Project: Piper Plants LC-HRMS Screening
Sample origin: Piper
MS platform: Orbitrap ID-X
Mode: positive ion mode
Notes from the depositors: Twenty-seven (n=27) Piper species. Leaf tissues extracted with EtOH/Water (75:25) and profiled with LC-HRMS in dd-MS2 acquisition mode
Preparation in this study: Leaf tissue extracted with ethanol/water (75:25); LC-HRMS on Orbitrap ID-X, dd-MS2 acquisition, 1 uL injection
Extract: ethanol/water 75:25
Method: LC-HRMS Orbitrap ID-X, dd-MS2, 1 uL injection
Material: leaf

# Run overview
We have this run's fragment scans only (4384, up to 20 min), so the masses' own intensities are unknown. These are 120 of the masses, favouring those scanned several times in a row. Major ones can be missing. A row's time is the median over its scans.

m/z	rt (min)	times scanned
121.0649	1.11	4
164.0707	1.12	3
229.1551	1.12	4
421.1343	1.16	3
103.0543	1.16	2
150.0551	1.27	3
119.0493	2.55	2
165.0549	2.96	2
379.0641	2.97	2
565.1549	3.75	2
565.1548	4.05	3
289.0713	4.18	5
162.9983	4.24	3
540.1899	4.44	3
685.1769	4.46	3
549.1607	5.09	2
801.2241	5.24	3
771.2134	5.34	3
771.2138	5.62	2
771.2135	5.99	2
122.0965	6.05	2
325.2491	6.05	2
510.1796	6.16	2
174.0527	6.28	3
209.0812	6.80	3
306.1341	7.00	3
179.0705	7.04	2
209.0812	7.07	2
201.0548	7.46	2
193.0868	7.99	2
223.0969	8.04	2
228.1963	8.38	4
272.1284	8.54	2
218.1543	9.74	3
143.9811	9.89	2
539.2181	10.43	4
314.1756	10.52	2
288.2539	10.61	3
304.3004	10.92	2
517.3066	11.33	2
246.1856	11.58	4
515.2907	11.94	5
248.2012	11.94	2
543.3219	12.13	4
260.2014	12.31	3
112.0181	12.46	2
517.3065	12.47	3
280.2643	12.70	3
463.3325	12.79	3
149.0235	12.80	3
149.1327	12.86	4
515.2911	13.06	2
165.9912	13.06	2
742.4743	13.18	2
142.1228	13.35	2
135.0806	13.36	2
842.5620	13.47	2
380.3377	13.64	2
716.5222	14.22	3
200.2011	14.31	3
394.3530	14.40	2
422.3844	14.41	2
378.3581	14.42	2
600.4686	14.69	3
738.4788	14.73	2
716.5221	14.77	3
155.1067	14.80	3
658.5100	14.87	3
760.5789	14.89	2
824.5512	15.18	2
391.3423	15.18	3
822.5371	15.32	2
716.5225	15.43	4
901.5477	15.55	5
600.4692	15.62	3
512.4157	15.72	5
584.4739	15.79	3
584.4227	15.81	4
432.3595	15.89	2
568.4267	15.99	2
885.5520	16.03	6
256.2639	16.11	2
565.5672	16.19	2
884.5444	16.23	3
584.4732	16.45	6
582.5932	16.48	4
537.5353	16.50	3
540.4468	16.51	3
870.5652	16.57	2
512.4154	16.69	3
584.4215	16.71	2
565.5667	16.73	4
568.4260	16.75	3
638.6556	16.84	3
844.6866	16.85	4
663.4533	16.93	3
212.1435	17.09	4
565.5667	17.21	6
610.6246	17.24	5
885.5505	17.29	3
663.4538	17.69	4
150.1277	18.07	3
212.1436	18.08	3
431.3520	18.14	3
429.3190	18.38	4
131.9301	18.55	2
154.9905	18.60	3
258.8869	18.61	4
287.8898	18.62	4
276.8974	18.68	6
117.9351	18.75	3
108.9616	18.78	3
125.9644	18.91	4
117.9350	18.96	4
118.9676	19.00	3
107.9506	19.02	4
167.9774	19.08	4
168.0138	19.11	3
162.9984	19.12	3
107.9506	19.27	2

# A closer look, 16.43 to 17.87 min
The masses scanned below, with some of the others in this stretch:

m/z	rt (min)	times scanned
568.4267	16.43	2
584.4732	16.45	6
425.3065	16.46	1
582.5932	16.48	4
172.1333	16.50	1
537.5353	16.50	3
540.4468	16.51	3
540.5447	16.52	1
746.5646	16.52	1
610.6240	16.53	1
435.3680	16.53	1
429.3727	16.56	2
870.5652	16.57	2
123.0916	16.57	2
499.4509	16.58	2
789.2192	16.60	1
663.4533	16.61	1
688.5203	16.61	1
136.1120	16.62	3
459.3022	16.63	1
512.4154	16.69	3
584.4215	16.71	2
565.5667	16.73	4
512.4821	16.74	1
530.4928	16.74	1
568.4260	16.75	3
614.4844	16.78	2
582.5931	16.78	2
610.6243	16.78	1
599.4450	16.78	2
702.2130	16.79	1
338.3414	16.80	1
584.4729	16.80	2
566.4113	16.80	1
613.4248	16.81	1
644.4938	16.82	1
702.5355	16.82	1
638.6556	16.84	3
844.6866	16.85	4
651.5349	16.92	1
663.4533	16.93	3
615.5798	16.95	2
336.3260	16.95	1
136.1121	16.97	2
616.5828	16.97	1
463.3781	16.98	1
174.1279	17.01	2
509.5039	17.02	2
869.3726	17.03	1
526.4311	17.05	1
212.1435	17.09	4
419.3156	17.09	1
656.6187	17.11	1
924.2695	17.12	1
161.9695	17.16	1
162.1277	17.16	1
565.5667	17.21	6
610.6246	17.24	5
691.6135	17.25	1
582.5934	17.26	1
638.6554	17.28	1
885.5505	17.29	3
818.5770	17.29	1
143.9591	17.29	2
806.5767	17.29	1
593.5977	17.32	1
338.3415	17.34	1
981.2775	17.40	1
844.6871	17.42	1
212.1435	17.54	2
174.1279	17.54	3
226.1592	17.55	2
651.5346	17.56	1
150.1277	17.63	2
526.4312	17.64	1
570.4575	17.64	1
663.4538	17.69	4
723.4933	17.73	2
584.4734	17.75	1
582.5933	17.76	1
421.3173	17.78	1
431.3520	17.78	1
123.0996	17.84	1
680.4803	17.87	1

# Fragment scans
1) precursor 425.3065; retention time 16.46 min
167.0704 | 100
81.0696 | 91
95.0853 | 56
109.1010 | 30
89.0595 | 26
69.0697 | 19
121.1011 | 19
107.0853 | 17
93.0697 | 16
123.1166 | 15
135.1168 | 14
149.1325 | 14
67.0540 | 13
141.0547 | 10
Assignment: Assigned product ions: 167.0704 C9H11O3+, 95.0853 C7H11+, 81.0696 C6H9+. Ion C28H41O3+, likely [M+H]+ of C28H40O3; structure open. Estimated probability 0.90. Likely class: Prenol lipids.
Ranked candidates for C28H40O3 [M+H]+:
- COC1=CC(=O)C(C)=C(CC=C(C)CCC=C(C)CCC=C(C)CCC=C(C)C)C1=O (0.45)
- COC1=CC(=O)C(CC=C(C)CCC=C(C)CCC=C(C)CCC=C(C)C)=C(C)C1=O (in silico) (0.03)
- something else (0.52)

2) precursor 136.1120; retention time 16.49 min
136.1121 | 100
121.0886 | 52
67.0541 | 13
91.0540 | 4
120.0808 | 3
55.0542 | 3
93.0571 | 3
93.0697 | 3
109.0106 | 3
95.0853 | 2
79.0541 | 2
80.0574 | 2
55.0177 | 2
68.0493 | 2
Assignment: Assigned ions: 120.0808 C8H10N+, 91.0540 C7H7+, 67.0541 C5H7+. Ion formula C9H14N+; adduct and structure open. Estimated probability 1.00.

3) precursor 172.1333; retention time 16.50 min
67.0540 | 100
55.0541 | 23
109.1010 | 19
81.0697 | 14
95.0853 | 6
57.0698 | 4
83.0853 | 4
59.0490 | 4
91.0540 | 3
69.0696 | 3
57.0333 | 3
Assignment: Fragment formulas: 109.1010 C8H13+, 95.0853 C7H11+, 81.0697 C6H9+, 67.0540 C5H7+, 57.0698 C4H9+, 55.0541 C4H7+. Ion formula C9H18NO2+; adduct and structure open. Estimated probability 0.99.

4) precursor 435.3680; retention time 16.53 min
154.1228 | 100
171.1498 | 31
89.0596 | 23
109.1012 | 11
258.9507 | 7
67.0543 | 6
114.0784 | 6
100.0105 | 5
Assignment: Fragments with one fitting formula: 154.1228 C9H16NO+, 109.1012 C8H13+, 89.0596 C4H9O2+, 67.0543 C5H7+. Possible markers: 89.0596 (polyethylene glycol unit).

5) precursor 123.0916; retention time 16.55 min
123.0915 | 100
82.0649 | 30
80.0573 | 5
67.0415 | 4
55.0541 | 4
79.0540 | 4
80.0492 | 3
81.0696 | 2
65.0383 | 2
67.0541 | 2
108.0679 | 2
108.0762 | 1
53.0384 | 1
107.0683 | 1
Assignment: Level 3: C7H10N2 | [M+H]+ | 2,3,5-Trimethylpyrazine or isomer | Cc1cnc(C)c(C)n1. Belongs to Organoheterocyclic compounds > Diazines.

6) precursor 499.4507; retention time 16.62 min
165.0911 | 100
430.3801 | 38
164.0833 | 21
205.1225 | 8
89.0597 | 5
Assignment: Fragment formulas: 205.1225 C13H17O2+, 165.0911 C10H13O2+. Ion C34H59O2+, likely [M+H]+ of C34H58O2; structure open. Estimated probability 0.89. Likely class: Prenol lipids.
Ranked candidates for C34H58O2 [M+H]+:
- CC(C)=CCOc1c(C)c(C)c2c(c1C)CCC(C)(CCCC(C)CCCC(C)CCCC(C)C)O2 (in silico) (0.12)
- CC(C)=CCC1Cc2c(C)c(O)c(C)c(C)c2OC1(C)CCCC(C)CCCC(C)CCCC(C)C (0.07)
- something else (0.81)

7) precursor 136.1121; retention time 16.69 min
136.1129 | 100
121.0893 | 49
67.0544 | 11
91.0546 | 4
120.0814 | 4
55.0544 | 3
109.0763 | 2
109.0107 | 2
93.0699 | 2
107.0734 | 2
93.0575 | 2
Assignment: Fragment formulas: 120.0814 C8H10N+, 91.0546 C7H7+, 67.0544 C5H7+. Ion formula C9H14N+; adduct and structure open. Estimated probability 1.00.

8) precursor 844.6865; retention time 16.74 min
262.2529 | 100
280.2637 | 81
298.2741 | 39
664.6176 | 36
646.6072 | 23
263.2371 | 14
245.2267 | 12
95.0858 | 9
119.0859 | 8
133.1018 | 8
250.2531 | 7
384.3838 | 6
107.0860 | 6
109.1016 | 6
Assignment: Ion C48H94NO10+, likely [M+H]+ of C48H93NO10; structure open. Estimated probability 0.92.

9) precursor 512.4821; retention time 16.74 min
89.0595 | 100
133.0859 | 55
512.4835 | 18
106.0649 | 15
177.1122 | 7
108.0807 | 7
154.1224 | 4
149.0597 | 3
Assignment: Tentative composition C35H62NO+. Another ion of the same compound would help confirm this. Some main peaks are unassigned, so the spectrum may be mixed.

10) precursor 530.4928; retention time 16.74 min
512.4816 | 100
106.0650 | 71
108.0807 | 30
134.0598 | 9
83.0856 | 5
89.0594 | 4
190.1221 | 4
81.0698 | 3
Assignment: Fragments: 512.4816 C35H62NO+, 108.0807 C7H10N+, 106.0650 C7H8N+. Tentative composition C35H64NO2+. Estimated probability 0.80.

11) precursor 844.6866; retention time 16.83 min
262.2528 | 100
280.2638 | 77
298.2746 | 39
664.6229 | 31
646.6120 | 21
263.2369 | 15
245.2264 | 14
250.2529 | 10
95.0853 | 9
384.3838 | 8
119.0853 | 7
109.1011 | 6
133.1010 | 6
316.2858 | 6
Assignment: Ion C48H94NO10+, likely [M+H]+ of C48H93NO10; structure open. Estimated probability 0.92.

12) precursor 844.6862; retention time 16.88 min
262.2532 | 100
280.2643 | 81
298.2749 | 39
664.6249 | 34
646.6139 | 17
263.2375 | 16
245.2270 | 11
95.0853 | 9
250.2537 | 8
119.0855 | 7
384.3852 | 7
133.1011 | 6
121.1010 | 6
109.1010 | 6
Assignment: Ion C48H94NO10+, likely [M+H]+ of C48H93NO10; structure open. Estimated probability 0.92.

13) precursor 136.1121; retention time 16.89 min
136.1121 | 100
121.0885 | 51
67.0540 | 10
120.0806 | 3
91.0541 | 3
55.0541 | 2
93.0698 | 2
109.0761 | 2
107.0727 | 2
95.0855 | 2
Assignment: Assigned product ions: 120.0806 C8H10N+, 67.0540 C5H7+. Ion formula C9H14N+; adduct and structure open. Estimated probability 1.00.

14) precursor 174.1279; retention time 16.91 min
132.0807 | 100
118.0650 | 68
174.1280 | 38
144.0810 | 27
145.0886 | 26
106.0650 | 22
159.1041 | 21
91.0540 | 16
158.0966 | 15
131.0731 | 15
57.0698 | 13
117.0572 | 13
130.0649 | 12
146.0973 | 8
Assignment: Fragment formulas: 132.0807 C9H10N+, 118.0650 C8H8N+. Putatively 2,2,4-Trimethyl-1,2-dihydroquinoline (C12H15N, [M+H]+): CC1=CC(C)(C)Nc2ccccc21. (Quinolines and derivatives)

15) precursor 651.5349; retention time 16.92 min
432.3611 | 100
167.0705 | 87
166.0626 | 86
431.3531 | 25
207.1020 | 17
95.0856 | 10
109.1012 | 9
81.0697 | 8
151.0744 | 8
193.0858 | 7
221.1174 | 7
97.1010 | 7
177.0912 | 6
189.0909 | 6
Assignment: Formula candidates: C43H71O4+, score 0.83; C35H75N2O6S+, score 0.17. If right, neutral C43H70O4, [M+H]+. Assuming C43H71O4+: fragment formulas: 431.3531 C28H47O3+, 207.1020 C12H15O3+, 167.0705 C9H11O3+, 95.0856 C7H11+.

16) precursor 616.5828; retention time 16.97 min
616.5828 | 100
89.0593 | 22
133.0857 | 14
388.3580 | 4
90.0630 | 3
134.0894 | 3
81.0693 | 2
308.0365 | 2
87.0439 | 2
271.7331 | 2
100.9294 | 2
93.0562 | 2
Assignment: Fragments with one fitting formula: 133.0857 C6H13O3+, 89.0593 C4H9O2+, 87.0439 C4H7O2+, 81.0693 C6H9+. Possible markers: 133.0857 (polyethylene glycol unit), 89.0593 (polyethylene glycol unit).

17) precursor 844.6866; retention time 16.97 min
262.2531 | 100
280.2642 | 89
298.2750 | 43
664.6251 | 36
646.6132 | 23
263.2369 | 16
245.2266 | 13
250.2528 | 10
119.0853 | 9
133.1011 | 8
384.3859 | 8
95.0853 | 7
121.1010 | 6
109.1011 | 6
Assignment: Ion C48H94NO10+, likely [M+H]+ of C48H93NO10; structure open. Estimated probability 0.92.

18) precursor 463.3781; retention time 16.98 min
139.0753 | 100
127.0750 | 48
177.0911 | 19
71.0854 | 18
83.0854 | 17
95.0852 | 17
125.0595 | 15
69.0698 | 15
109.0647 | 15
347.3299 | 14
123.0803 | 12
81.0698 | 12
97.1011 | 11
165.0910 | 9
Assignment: Ion formula C29H51O4+; adduct and structure open. Estimated probability 0.99.

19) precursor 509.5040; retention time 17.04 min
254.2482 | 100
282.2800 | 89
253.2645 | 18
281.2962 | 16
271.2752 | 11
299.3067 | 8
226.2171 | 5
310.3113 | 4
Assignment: Peaks explained: 282.2800 C18H36NO+, 254.2482 C16H32NO+, 253.2645 C16H33N2+. Ion C32H65N2O2+, likely [M+H]+ of C32H64N2O2; structure open. Estimated probability 0.93. Likely class: Fatty Acyls.
Ranked candidates for C32H64N2O2 [M+H]+:
- N-[2-(tetradecanoylamino)ethyl]hexadecanamide, CCCCCCCCCCCCCCCC(=O)NCCNC(=O)CCCCCCCCCCCCC (0.50)
- something else (0.50)

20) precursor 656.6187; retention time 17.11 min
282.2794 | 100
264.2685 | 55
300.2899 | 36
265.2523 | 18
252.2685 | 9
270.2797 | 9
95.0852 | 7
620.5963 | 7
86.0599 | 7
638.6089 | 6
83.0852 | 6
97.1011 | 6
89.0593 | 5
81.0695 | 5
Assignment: Assigned product ions: 300.2899 C18H38NO2+, 282.2794 C18H36NO+, 265.2523 C18H33O+, 264.2685 C18H34N+. Ion formula C40H82NO5+; adduct and structure open. Estimated probability 1.00.

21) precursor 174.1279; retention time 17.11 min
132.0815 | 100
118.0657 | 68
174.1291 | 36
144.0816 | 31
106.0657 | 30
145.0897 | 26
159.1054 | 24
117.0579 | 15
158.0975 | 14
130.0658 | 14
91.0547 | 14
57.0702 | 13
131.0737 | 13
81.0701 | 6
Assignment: Losses from the precursor: C3H6 to 132.0815, C4H8 to 118.0657, C5H8 to 106.0657. Fragments with one fitting formula: 118.0657 C8H8N+, 106.0657 C7H8N+, 91.0547 C7H7+, 81.0701 C6H9+.

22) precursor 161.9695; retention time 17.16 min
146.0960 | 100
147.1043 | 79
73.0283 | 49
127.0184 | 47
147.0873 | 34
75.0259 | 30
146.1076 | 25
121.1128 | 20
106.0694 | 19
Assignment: Unknown.

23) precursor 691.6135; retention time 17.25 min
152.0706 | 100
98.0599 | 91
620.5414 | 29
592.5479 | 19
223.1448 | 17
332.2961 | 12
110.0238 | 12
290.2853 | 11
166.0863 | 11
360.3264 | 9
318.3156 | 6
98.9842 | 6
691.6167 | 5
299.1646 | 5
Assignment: Fragments with one fitting formula: 152.0706 C8H10NO2+, 110.0238 C5H4NO2+, 98.0599 C5H8NO+.

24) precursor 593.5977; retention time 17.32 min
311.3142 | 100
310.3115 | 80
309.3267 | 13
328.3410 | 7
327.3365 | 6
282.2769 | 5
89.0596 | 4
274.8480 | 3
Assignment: Tentative composition C38H77N2O2+. This spectrum alone may not be enough to confirm it. Some main peaks are unassigned, so the spectrum may be mixed.

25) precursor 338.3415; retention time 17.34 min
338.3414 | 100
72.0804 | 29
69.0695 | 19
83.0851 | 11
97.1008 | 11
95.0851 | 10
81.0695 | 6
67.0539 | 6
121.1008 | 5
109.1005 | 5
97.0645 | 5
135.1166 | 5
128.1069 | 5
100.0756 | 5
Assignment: Ion C22H44NO+, likely [M+H]+ of C22H43NO; structure open. Estimated probability 0.71.

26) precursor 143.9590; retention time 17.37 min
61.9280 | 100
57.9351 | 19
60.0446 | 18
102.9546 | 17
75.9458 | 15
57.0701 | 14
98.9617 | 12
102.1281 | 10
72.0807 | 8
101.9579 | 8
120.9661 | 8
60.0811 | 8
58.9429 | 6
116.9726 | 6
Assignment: Reads as inorganic or metal-containing ion. Estimated probability 0.80.

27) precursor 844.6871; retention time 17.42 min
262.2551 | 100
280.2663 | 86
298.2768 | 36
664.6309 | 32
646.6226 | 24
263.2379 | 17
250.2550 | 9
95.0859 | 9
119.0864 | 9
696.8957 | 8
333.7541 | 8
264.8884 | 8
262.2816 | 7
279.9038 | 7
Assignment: Fragments with one fitting formula: 95.0859 C7H11+.

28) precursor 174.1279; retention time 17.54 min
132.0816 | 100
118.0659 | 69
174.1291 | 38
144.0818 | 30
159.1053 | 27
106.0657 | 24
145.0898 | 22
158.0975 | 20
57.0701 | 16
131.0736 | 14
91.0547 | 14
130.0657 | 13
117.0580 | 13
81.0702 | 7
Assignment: Losses from the precursor: C3H6 to 132.0816, C4H8 to 118.0659, C5H8 to 106.0657. Fragments with one fitting formula: 106.0657 C7H8N+, 91.0547 C7H7+, 81.0702 C6H9+.

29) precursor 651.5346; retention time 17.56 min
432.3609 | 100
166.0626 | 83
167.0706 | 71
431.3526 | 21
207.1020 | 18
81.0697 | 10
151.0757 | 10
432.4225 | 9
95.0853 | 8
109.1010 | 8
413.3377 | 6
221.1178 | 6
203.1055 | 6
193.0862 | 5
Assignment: Formula candidates: C43H71O4+, score 0.68. If right, neutral C43H70O4, [M+H]+. Assuming C43H71O4+: fragment formulas: 431.3526 C28H47O3+, 207.1020 C12H15O3+, 167.0706 C9H11O3+.

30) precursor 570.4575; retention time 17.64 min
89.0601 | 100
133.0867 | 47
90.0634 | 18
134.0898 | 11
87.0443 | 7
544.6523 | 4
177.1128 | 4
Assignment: Tentative composition C29H64NO9+. This spectrum alone may not be enough to confirm it. Estimated probability 0.66.

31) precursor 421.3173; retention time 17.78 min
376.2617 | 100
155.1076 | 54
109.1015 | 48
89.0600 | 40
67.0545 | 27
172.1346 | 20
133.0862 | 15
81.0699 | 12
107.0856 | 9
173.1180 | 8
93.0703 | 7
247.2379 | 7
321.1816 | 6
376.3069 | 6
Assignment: Fragments with one fitting formula: 133.0862 C6H13O3+, 109.1015 C8H13+, 89.0600 C4H9O2+, 81.0699 C6H9+, 67.0545 C5H7+. Possible markers: 89.0600 (polyethylene glycol unit).

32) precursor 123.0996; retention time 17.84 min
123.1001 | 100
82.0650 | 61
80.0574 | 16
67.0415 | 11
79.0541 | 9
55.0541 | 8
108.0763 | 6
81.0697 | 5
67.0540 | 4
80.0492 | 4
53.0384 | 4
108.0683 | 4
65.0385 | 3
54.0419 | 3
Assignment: Unknown.

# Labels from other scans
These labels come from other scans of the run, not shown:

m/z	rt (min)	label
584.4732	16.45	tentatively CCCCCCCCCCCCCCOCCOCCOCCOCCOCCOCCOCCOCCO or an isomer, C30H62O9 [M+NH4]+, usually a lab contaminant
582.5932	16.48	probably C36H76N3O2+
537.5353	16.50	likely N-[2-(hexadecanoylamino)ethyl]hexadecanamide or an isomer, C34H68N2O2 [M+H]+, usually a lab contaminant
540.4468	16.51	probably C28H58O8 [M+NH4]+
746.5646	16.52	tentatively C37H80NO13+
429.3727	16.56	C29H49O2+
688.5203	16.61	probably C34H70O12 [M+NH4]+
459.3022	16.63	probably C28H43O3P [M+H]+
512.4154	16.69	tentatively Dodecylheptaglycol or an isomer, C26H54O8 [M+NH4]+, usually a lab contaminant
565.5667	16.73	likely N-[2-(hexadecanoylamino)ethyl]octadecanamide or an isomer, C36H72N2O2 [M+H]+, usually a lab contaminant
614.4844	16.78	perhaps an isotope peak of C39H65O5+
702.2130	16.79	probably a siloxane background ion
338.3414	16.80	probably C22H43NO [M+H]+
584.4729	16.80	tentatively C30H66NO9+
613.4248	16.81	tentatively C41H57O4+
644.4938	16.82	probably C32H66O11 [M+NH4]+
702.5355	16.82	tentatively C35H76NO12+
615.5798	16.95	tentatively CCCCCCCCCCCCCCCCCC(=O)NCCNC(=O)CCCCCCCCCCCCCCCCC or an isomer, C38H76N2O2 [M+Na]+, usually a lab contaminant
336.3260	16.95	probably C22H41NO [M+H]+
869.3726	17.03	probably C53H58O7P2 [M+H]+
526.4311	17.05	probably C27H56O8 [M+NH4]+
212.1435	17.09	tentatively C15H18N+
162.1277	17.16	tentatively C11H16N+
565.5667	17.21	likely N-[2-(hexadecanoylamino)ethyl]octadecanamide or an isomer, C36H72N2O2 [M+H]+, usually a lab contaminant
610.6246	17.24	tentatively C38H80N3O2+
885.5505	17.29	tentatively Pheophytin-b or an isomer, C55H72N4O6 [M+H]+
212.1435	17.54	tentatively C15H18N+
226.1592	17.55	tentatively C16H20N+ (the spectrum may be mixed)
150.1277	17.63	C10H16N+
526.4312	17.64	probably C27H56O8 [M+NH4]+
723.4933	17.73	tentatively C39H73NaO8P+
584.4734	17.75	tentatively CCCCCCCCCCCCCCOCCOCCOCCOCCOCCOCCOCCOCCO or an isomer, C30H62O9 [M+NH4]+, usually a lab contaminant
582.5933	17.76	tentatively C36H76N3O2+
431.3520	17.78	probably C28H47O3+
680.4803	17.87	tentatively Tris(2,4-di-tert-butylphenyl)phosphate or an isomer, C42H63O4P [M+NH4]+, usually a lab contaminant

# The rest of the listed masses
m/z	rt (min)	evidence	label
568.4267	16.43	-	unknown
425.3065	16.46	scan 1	probably C28H40O3 [M+H]+
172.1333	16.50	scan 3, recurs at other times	C9H18NO2+ (perhaps background, or a peak's tail)
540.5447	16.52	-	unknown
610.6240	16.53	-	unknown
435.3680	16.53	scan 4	unknown
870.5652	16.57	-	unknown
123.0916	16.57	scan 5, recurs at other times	tentatively 2,3,5-Trimethylpyrazine or an isomer, C7H10N2 [M+H]+ (perhaps background, or a peak's tail)
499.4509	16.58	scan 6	probably C34H58O2 [M+H]+
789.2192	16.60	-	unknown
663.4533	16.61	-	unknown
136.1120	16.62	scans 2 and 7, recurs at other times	C9H14N+ (perhaps background, or a peak's tail)
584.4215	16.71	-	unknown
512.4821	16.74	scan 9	tentatively C35H62NO+ (the spectrum may be mixed)
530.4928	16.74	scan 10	tentatively C35H64NO2+
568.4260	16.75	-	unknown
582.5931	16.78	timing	probably [M+NH4]+ of the molecule that gives 565.5667 (likely N-[2-(hexadecanoylamino)ethyl]octadecanamide or an isomer), usually a lab contaminant
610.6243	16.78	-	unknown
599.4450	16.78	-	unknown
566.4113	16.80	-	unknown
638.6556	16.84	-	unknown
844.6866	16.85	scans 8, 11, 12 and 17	probably C48H93NO10 [M+H]+
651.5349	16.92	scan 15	unknown
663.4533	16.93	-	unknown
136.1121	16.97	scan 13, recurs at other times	C9H14N+ (perhaps background, or a peak's tail)
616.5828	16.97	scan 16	unknown
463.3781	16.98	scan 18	C29H51O4+
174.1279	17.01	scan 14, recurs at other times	putatively 2,2,4-Trimethyl-1,2-dihydroquinoline, C12H15N [M+H]+, usually a lab contaminant (perhaps background, or a peak's tail)
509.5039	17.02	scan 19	probably C32H64N2O2 [M+H]+
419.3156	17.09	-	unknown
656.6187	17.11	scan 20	C40H82NO5+
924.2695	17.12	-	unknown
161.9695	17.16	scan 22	unknown
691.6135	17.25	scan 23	unknown
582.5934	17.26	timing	probably [M+NH4]+ of the molecule that gives 565.5667 (likely N-[2-(hexadecanoylamino)ethyl]octadecanamide or an isomer), usually a lab contaminant
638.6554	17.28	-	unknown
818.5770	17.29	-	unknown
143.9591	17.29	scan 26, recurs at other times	probably an inorganic or metal-containing ion (perhaps background, or a peak's tail)
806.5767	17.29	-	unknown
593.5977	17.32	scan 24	tentatively C38H77N2O2+ (the spectrum may be mixed)
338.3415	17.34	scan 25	probably C22H43NO [M+H]+
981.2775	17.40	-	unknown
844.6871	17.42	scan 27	unknown
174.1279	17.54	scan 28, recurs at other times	unknown (perhaps background, or a peak's tail)
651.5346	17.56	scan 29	unknown
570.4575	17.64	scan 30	tentatively C29H64NO9+
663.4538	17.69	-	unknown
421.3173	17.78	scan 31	unknown
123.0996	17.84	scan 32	unknown

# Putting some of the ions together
- At 16.73 min, 2 masses probably come from one molecule, likely N-[2-(hexadecanoylamino)ethyl]octadecanamide or an isomer (C36H72N2O2), usually a lab contaminant: 565.5667 [M+H]+ and 582.5931 [M+NH4]+.
- At 17.21 min, 2 masses probably come from one molecule, likely N-[2-(hexadecanoylamino)ethyl]octadecanamide or an isomer (C36H72N2O2), usually a lab contaminant: 565.5667 [M+H]+ and 582.5934 [M+NH4]+.